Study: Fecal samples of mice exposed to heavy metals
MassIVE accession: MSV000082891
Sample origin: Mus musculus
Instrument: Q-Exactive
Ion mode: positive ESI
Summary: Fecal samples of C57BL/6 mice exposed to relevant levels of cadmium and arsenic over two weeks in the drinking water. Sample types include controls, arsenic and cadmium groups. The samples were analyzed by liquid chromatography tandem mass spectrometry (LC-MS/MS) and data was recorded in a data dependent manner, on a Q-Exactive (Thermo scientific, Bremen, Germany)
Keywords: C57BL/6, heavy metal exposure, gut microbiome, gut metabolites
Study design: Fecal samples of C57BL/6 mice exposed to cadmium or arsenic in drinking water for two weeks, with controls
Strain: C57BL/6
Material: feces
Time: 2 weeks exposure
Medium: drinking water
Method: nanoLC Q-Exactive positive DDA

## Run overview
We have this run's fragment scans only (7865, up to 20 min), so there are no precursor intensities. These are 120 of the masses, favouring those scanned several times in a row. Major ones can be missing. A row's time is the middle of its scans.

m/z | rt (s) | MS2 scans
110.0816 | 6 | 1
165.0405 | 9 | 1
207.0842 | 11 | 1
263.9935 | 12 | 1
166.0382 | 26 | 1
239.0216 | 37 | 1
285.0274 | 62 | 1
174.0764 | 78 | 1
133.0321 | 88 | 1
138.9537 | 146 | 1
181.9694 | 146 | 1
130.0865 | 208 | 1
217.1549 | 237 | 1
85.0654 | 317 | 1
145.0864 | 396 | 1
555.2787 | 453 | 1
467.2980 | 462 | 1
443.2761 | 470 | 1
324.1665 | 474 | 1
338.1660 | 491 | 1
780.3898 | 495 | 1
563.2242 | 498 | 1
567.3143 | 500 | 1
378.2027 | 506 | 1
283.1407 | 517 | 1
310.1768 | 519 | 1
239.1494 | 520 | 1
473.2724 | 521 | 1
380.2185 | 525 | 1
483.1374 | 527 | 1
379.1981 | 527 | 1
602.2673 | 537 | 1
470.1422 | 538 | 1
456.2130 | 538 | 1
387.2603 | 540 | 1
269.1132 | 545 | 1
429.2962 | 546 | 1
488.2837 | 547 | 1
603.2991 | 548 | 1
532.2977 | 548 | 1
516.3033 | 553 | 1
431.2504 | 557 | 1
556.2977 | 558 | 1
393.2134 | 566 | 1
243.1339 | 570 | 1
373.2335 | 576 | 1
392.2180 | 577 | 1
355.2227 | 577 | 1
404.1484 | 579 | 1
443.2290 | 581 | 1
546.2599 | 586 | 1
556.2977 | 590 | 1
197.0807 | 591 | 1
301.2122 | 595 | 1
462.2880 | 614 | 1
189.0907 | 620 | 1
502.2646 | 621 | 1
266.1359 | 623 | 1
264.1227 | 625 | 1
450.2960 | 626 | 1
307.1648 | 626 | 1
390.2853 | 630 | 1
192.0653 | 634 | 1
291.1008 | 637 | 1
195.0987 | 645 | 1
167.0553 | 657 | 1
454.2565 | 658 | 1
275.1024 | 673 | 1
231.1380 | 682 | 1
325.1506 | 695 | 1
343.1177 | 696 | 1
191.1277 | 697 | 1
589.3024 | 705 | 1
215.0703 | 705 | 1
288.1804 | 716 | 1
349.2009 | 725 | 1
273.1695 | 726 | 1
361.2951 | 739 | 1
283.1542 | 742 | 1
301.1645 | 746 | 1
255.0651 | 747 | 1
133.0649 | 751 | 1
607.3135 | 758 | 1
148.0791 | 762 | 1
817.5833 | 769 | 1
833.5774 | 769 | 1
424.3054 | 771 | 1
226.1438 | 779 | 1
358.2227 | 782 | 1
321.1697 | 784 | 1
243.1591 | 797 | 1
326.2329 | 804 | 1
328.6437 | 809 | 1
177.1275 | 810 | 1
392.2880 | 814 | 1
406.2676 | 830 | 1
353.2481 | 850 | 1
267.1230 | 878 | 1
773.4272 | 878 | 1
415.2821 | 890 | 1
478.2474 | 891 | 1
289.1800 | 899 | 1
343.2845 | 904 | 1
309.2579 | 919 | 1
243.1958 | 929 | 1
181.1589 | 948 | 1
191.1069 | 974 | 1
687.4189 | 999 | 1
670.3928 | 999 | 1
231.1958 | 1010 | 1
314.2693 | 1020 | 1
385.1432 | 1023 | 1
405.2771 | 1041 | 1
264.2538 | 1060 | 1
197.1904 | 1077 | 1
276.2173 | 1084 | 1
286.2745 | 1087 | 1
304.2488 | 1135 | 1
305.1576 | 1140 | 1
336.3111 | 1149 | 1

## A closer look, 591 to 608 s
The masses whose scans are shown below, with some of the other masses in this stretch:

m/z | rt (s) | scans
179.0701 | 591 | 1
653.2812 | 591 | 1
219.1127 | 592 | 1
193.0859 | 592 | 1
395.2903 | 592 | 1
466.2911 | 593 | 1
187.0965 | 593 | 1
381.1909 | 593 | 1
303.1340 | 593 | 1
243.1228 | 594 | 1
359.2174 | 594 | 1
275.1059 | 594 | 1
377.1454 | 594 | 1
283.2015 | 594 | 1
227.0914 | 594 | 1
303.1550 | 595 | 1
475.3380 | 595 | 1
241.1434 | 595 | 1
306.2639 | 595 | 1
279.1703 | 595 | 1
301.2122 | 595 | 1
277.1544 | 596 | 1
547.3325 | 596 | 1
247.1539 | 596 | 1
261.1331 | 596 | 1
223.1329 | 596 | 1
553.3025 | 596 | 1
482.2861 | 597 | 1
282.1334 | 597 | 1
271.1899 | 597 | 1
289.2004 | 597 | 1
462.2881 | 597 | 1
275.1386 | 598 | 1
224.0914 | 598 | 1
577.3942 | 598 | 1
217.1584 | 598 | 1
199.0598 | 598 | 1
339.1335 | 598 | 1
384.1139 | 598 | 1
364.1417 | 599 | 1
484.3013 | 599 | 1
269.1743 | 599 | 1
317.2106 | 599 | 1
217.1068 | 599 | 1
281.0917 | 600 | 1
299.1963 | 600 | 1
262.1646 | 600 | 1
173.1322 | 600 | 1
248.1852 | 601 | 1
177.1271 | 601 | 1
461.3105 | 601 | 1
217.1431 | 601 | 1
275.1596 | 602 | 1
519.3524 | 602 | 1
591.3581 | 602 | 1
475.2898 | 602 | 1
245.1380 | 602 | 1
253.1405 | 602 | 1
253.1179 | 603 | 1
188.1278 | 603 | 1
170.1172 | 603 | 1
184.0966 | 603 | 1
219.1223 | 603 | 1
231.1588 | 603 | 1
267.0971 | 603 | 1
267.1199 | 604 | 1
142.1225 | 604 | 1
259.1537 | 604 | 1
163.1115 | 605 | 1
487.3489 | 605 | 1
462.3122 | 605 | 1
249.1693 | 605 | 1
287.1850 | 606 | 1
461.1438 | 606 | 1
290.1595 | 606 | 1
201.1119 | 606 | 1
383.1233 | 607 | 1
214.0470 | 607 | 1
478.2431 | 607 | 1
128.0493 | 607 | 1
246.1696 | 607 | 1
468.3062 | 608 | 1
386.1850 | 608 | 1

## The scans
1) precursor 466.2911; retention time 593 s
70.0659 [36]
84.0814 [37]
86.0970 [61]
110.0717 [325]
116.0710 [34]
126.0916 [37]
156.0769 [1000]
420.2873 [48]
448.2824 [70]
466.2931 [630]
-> Ion C24H40N3O6+, likely [M+H]+ of C24H39N3O6; structure open. Estimated probability 0.76. Class: Carboxylic acids and derivatives.

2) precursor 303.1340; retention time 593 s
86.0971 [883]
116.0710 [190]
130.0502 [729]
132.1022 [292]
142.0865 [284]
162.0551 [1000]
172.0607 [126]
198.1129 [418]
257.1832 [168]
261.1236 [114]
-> Ion C16H19N2O4+, likely [M+H]+ of C16H18N2O4; structure open. This scan alone may not settle the call. Estimated probability 0.75.

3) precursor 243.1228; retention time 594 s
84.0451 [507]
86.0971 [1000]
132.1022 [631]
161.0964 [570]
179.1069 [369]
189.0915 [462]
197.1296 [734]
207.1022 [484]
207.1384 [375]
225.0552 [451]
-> Losses from the precursor: 2 H2O to 207.1022, 3 H2O to 189.0915, CH2O2 + H2O to 179.1069. Low-mass fragments fit 86.0971 C5H12N+, 84.0451 C4H6NO+.

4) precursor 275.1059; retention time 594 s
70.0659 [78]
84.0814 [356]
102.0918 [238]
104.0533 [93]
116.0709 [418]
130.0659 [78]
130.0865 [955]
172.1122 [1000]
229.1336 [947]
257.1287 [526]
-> Ion C11H19N2O4S+, likely [M+H]+ of C11H18N2O4S; structure open. Much of the strong signal is not assigned to this ion.

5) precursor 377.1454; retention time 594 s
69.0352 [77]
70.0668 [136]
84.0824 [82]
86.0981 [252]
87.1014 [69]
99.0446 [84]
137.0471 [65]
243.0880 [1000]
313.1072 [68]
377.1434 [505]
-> Low-mass fragments fit 99.0446 C5H7O2+.

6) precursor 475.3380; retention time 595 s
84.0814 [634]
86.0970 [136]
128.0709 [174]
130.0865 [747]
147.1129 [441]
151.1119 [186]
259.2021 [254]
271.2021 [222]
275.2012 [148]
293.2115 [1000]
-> Ion formula probably C24H47N2O7+. Estimated probability 0.59.

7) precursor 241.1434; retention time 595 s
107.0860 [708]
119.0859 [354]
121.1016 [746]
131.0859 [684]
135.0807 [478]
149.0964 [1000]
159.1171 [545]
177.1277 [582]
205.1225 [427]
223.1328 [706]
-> Losses from the precursor: H2O to 223.1328, 2 H2O to 205.1225, CH2O2 + H2O to 177.1277. Low-mass fragments fit 121.1016 C9H13+, 119.0859 C9H11+, 107.0860 C8H11+.

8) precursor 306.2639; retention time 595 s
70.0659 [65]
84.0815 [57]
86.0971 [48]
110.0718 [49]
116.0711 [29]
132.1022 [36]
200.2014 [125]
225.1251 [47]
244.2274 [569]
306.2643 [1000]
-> Tentatively 2-[2-[2-(2-hydroxyethoxy)ethyl-octylamino]ethoxy]ethanol, CCCCCCCCN(CCOCCO)CCOCCO (C16H35NO4, [M+H]+). Estimated probability 0.51.
Structure candidates for C16H35NO4 [M+H]+, most likely first:
- 0.51 2-[2-[2-(2-hydroxyethoxy)ethyl-octylamino]ethoxy]ethanol, CCCCCCCCN(CCOCCO)CCOCCO
- 0.49 other

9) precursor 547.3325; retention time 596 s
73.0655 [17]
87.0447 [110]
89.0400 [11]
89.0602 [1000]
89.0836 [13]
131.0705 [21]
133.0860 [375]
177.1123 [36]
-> Likely dodecaethylene glycol, OCCOCCOCCOCCOCCOCCOCCOCCOCCOCCOCCOCCO (C24H50O13, [M+H]+). Estimated probability 0.84. Class: Organooxygen compounds.
Structure candidates for C24H50O13 [M+H]+, most likely first:
- 0.84 dodecaethylene glycol, OCCOCCOCCOCCOCCOCCOCCOCCOCCOCCOCCOCCO
- 0.16 other

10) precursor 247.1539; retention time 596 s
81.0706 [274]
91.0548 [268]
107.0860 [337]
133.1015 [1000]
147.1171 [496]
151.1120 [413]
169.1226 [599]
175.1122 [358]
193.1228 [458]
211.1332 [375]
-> Losses from the precursor: 2 H2O to 211.1332, 3 H2O to 193.1228. Low-mass fragments fit 107.0860 C8H11+, 91.0548 C7H7+, 81.0706 C6H9+.

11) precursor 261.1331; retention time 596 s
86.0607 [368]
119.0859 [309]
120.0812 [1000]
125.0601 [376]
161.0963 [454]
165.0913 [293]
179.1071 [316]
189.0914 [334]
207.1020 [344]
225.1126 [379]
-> Losses from the precursor: 2 H2O to 225.1126, 3 H2O to 207.1020. Low-mass fragments fit 120.0812 C8H10N+, 86.0607 C4H8NO+.

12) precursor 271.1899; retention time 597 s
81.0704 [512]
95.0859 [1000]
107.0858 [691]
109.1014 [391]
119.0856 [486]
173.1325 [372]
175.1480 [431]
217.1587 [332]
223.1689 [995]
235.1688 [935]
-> Ion C15H27O4+, likely [M+H]+ of C15H26O4; structure open. Estimated probability 0.90.
Structure candidates for C15H26O4 [M+H]+, most likely first:
- 0.05 CC1CCC2C(C)(C)CC(C)(CO)C2(O)C1C(=O)O
- 0.05 CC1(CO)C(O)CCC2(C)C1CCCC21OCCO1
- 0.90 other

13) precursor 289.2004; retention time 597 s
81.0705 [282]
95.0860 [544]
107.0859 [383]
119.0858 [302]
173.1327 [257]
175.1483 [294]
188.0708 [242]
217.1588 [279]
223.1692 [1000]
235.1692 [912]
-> Ion formula probably C15H29O5+. Another ion of the same compound would help confirm this. Estimated probability 0.83.

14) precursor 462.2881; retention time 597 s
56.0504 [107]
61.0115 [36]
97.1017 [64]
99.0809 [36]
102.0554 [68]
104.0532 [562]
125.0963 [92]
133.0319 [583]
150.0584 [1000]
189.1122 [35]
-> Ion formula probably C23H44NO6S+. Estimated probability 0.72.

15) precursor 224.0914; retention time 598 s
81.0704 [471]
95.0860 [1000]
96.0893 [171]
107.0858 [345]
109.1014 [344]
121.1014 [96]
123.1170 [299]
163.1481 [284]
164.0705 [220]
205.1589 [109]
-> Ion formula probably C11H14NO4+. Estimated probability 0.63.

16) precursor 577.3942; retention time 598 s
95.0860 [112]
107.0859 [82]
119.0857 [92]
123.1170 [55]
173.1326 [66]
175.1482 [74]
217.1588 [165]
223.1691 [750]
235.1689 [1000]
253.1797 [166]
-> Low-mass fragments fit 173.1326 C13H17+, 123.1170 C9H15+, 119.0857 C9H11+, 107.0859 C8H11+, 95.0860 C7H11+.

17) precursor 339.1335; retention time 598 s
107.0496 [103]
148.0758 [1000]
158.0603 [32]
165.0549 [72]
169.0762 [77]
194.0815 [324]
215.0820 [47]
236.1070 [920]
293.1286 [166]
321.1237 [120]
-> Ion C19H19N2O4+, likely [M+H]+ of C19H18N2O4; structure open. Estimated probability 0.87. Class: Carboxylic acids and derivatives.
Structure candidates for C19H18N2O4 [M+H]+, most likely first:
- 0.11 O=C(CNC(Cc1ccc(O)cc1)C(=O)O)c1c[nH]c2ccccc12 (in silico)
- 0.89 other

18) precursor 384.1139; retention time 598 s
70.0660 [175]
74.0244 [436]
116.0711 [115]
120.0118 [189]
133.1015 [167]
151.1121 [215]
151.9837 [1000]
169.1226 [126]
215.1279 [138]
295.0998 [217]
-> Low-mass fragments fit 133.1015 C10H13+, 116.0711 C5H10NO2+, 74.0244 C2H4NO2+, 70.0660 C4H8N+.

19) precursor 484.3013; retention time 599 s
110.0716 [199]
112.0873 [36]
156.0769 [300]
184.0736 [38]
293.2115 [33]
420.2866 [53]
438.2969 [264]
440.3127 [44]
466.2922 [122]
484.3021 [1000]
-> Ion formula probably C24H42N3O7+. Another ion of the same compound would help confirm this. Estimated probability 0.52.

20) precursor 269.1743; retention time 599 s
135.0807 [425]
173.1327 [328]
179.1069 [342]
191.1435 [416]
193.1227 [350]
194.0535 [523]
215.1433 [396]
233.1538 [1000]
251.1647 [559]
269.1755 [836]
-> Losses from the precursor: H2O to 251.1647, 2 H2O to 233.1538, 3 H2O to 215.1433.

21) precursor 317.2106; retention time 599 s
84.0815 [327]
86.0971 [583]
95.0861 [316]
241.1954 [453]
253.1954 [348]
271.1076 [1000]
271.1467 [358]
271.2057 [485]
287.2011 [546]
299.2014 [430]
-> Losses from the precursor: H2O to 299.2014, CH2O to 287.2011, CH2O2 to 271.2057, CH2O2 + H2O to 253.1954. Low-mass fragments fit 95.0861 C7H11+, 86.0971 C5H12N+, 84.0815 C5H10N+.

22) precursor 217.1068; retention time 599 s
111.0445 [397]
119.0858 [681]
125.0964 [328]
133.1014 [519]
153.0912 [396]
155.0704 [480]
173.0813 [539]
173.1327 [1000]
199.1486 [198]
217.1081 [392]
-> Ion C10H17O5+, likely [M+H]+ of C10H16O5; structure open. This scan alone may not settle the call. Estimated probability 0.74.

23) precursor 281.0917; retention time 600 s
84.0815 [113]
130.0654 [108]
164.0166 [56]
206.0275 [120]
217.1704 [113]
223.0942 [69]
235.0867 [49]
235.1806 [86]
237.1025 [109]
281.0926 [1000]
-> Losses from the precursor: CO2 to 237.1025, CH2O2 to 235.0867. Low-mass fragments fit 130.0654 C9H8N+, 84.0815 C5H10N+.

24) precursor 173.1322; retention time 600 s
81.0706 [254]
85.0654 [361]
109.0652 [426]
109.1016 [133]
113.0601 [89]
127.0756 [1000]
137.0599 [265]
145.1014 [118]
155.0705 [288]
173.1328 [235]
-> Ion formula probably C13H17+. Another ion of the same compound would help confirm this. Much of the strong signal is not assigned to this ion.

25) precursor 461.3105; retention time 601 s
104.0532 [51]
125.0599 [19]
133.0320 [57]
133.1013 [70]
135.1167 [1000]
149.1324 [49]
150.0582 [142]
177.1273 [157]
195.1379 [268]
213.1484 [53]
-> Ion formula probably C24H45O8+. Estimated probability 0.72.

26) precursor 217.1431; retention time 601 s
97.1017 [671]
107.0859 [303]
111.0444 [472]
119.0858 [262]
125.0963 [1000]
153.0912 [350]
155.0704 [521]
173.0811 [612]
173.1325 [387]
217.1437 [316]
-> [M+H]+ of C11H20O4; a weak lead is 10-Methoxy-10-oxodecanoic acid, COC(=O)CCCCCCCCC(=O)O or something close to it. Estimated probability 0.51.

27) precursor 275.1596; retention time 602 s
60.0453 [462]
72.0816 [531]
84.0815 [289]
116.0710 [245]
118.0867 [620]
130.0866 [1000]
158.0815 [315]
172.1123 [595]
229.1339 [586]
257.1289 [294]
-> [M+H]+ of C12H22N2O5; a weak lead is CCCC(=O)NC(CO)C(=O)NC(C(=O)O)C(C)C or something close to it. Estimated probability 0.50.
Structure candidates for C12H22N2O5 [M+H]+, most likely first:
- 0.35 CCCC(=O)NC(CO)C(=O)NC(C(=O)O)C(C)C
- 0.05 CC(C)C(=O)NC(CO)C(=O)NC(C(=O)O)C(C)C (in silico)
- 0.60 other

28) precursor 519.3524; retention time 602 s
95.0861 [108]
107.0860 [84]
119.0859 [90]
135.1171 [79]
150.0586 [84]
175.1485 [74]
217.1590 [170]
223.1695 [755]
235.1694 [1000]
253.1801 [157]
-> Low-mass fragments fit 135.1171 C10H15+, 119.0859 C9H11+, 107.0860 C8H11+, 95.0861 C7H11+.

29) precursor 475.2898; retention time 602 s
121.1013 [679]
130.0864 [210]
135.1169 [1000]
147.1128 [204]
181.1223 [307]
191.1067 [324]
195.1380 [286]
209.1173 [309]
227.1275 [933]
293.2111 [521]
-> Low-mass fragments fit 147.1128 C6H15N2O2+, 135.1169 C10H15+, 121.1013 C9H13+.

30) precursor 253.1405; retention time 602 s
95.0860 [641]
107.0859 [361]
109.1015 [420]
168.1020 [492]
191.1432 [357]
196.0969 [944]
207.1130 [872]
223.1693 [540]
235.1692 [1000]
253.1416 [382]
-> Ion formula probably C12H22NaO4+. This scan alone may not settle the call. Much of the strong signal is not assigned to this ion.

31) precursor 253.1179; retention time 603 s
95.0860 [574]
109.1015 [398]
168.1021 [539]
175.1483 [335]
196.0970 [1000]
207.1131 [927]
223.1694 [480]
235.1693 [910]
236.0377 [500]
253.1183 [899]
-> Ion C12H17N2O4+, likely [M+H]+ of C12H16N2O4; structure open. This scan alone may not settle the call. Estimated probability 0.89.

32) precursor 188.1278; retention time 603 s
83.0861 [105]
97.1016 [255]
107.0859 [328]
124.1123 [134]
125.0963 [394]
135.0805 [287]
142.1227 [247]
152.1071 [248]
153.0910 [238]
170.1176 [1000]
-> Tentatively 9-amino-9-oxononanoic acid, NC(=O)CCCCCCCC(=O)O (C9H17NO3, [M+H]+). Estimated probability 0.53.
Structure candidates for C9H17NO3 [M+H]+, most likely first:
- 0.53 9-amino-9-oxononanoic acid, NC(=O)CCCCCCCC(=O)O
- 0.07 8-amino-7-oxononanoic acid, CC(N)C(=O)CCCCCC(=O)O
- 0.05 8-amino-2-methyl-8-oxooctanoic acid, CC(CCCCCC(N)=O)C(=O)O
- 0.35 other

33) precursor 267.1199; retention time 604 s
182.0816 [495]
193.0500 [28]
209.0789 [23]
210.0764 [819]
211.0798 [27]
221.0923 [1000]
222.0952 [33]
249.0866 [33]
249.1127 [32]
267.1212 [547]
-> Ion formula probably C12H20NaO5+. This scan alone may not settle the call. Much of the strong signal is not assigned to this ion.

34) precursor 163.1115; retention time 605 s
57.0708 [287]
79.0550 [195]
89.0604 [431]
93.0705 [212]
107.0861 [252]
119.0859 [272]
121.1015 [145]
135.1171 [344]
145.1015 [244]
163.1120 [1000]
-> The ion is C11H15O+. This scan alone may not settle the call. Estimated probability 0.93.

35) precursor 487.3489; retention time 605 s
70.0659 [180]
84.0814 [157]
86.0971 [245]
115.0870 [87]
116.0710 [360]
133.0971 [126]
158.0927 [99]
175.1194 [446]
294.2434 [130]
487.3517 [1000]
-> Tentative formulas, best first: C24H47N4O6+, score 0.43. Low-mass fragments fit 133.0971 C5H13N2O2+, 116.0710 C5H10NO2+, 86.0971 C5H12N+, 84.0814 C5H10N+, 70.0659 C4H8N+.

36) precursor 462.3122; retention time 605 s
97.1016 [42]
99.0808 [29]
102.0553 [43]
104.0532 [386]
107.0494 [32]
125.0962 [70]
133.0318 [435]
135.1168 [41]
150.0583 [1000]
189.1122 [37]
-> Ion formula probably C24H45O8+. What was isolated is the M+1 isotope of that ion.

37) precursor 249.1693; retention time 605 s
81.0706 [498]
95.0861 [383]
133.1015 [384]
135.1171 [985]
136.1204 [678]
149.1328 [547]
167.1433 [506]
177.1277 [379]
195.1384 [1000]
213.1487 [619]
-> Ion C12H25O5+, likely [M+H]+ of C12H24O5; structure open. Estimated probability 0.81.

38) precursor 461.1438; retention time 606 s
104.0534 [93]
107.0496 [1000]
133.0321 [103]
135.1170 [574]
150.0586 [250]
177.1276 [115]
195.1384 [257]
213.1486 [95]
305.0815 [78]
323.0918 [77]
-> Low-mass fragments fit 135.1170 C10H15+, 107.0496 C7H7O+.

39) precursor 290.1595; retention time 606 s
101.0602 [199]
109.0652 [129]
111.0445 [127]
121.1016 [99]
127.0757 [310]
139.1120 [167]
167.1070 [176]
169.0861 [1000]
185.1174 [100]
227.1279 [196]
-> Ion C13H24NO6+, likely [M+NH4]+ of C13H20O6; structure open. Estimated probability 0.88.

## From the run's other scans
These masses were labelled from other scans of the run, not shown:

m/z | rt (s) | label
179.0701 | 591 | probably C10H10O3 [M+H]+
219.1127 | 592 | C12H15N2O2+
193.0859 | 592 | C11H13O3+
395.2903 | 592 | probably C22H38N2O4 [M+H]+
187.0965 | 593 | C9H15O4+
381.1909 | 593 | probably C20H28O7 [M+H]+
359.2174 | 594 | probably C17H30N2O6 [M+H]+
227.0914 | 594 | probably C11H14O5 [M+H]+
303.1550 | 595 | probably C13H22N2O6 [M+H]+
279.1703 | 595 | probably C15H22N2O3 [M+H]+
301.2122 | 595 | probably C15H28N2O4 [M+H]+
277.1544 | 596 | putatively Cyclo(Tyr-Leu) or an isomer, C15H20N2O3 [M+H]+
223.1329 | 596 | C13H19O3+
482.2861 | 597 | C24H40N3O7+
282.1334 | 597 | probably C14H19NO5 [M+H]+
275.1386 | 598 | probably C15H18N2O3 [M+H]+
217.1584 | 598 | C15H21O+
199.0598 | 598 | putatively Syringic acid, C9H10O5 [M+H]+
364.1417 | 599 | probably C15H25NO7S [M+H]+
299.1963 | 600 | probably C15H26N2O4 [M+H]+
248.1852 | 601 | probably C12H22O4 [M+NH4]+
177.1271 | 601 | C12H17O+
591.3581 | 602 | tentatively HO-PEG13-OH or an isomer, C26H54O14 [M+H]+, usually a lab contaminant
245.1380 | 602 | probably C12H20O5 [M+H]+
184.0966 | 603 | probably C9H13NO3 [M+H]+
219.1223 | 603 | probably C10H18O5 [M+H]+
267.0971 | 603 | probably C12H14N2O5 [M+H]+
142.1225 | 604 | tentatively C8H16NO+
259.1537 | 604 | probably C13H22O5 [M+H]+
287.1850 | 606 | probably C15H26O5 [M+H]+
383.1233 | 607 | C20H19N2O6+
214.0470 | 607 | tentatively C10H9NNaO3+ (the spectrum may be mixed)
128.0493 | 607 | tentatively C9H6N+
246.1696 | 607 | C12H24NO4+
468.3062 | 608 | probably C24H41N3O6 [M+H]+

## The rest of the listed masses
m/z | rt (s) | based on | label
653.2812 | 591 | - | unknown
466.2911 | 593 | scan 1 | probably C24H39N3O6 [M+H]+
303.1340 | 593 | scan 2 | probably C16H18N2O4 [M+H]+
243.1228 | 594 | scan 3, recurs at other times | unknown (perhaps background, or a peak's tail)
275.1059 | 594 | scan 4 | probably C11H18N2O4S [M+H]+ (the spectrum may be mixed)
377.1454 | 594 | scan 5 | unknown
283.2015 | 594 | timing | probably [M+H-H2O]+ of the molecule that gives 301.2122 (C15H28N2O4)
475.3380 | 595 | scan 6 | tentatively C24H47N2O7+
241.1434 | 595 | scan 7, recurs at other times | unknown (perhaps background, or a peak's tail)
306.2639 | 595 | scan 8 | tentatively 2-[2-[2-(2-hydroxyethoxy)ethyl-octylamino]ethoxy]ethanol, C16H35NO4 [M+H]+, usually a lab contaminant
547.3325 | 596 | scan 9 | likely dodecaethylene glycol, C24H50O13 [M+H]+, usually a lab contaminant
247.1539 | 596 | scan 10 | unknown
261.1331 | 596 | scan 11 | unknown
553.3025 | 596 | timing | probably [2M+H]+ of the molecule that gives 277.1544 (putatively Cyclo(Tyr-Leu) or an isomer)
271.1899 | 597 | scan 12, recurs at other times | probably C15H26O4 [M+H]+ (perhaps background, or a peak's tail)
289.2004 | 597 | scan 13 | tentatively C15H29O5+
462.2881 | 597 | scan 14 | tentatively C23H44NO6S+
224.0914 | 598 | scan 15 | tentatively C11H14NO4+
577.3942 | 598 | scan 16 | unknown
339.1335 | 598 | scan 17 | probably C19H18N2O4 [M+H]+
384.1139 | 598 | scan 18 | unknown
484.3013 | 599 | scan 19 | tentatively C24H42N3O7+
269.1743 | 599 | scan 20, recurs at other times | unknown (perhaps background, or a peak's tail)
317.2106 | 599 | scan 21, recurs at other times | unknown (perhaps background, or a peak's tail)
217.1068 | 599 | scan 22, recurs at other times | probably C10H16O5 [M+H]+ (perhaps background, or a peak's tail)
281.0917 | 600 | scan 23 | unknown
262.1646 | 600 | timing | probably [M+NH4]+ of the molecule that gives 245.1380 (C12H20O5)
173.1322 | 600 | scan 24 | tentatively C13H17+ (the spectrum may be mixed)
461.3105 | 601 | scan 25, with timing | probably [2M+H]+ of the molecule that gives 248.1852 (C12H22O4)
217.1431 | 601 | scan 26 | tentatively 10-Methoxy-10-oxodecanoic acid or an isomer, C11H20O4 [M+H]+, usually a lab contaminant
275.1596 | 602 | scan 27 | tentatively CCCC(=O)NC(CO)C(=O)NC(C(=O)O)C(C)C or an isomer, C12H22N2O5 [M+H]+
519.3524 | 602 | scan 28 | unknown
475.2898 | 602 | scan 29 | unknown
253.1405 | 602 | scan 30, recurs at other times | tentatively C12H22NaO4+ (the spectrum may be mixed) (perhaps background, or a peak's tail)
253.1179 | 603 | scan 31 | probably C12H16N2O4 [M+H]+
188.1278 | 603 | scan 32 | tentatively 9-amino-9-oxononanoic acid, C9H17NO3 [M+H]+
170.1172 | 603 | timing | probably [M+H-H2O]+ of the molecule that gives 188.1278 (tentatively 9-amino-9-oxononanoic acid)
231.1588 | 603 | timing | probably [M+H]+ of the molecule that gives 248.1852 (C12H22O4)
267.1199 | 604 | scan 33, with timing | probably [M+Na]+ of the molecule that gives 245.1380 (C12H20O5)
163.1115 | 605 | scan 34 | probably C11H15O+
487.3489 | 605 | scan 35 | unknown
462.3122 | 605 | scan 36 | perhaps an isotope peak of C24H45O8+
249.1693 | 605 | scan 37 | probably C12H24O5 [M+H]+
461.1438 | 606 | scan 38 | unknown
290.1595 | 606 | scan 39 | probably C13H20O6 [M+NH4]+
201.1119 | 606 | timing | probably [M+H-H2O]+ of the molecule that gives 219.1223 (C10H18O5)
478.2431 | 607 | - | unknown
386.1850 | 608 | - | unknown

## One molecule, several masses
- At 595 s, 2 masses probably come from one molecule, C15H28N2O4: 301.2122 [M+H]+ and 283.2015 [M+H-H2O]+.
- At 596 s, 2 masses probably come from one molecule, putatively Cyclo(Tyr-Leu) or an isomer (C15H20N2O3): 277.1544 [M+H]+ and 553.3025 [2M+H]+.
- At 601 s, 3 masses probably come from one molecule, C12H22O4: 248.1852 [M+NH4]+, 231.1588 [M+H]+ and 461.3105 [2M+H]+.
- At 602 s, 3 masses probably come from one molecule, C12H20O5: 245.1380 [M+H]+, 267.1199 [M+Na]+ and 262.1646 [M+NH4]+.
- At 603 s, 2 masses probably come from one molecule, tentatively 9-amino-9-oxononanoic acid (C9H17NO3): 188.1278 [M+H]+ and 170.1172 [M+H-H2O]+.
- At 603 s, 2 masses probably come from one molecule, C10H18O5: 219.1223 [M+H]+ and 201.1119 [M+H-H2O]+.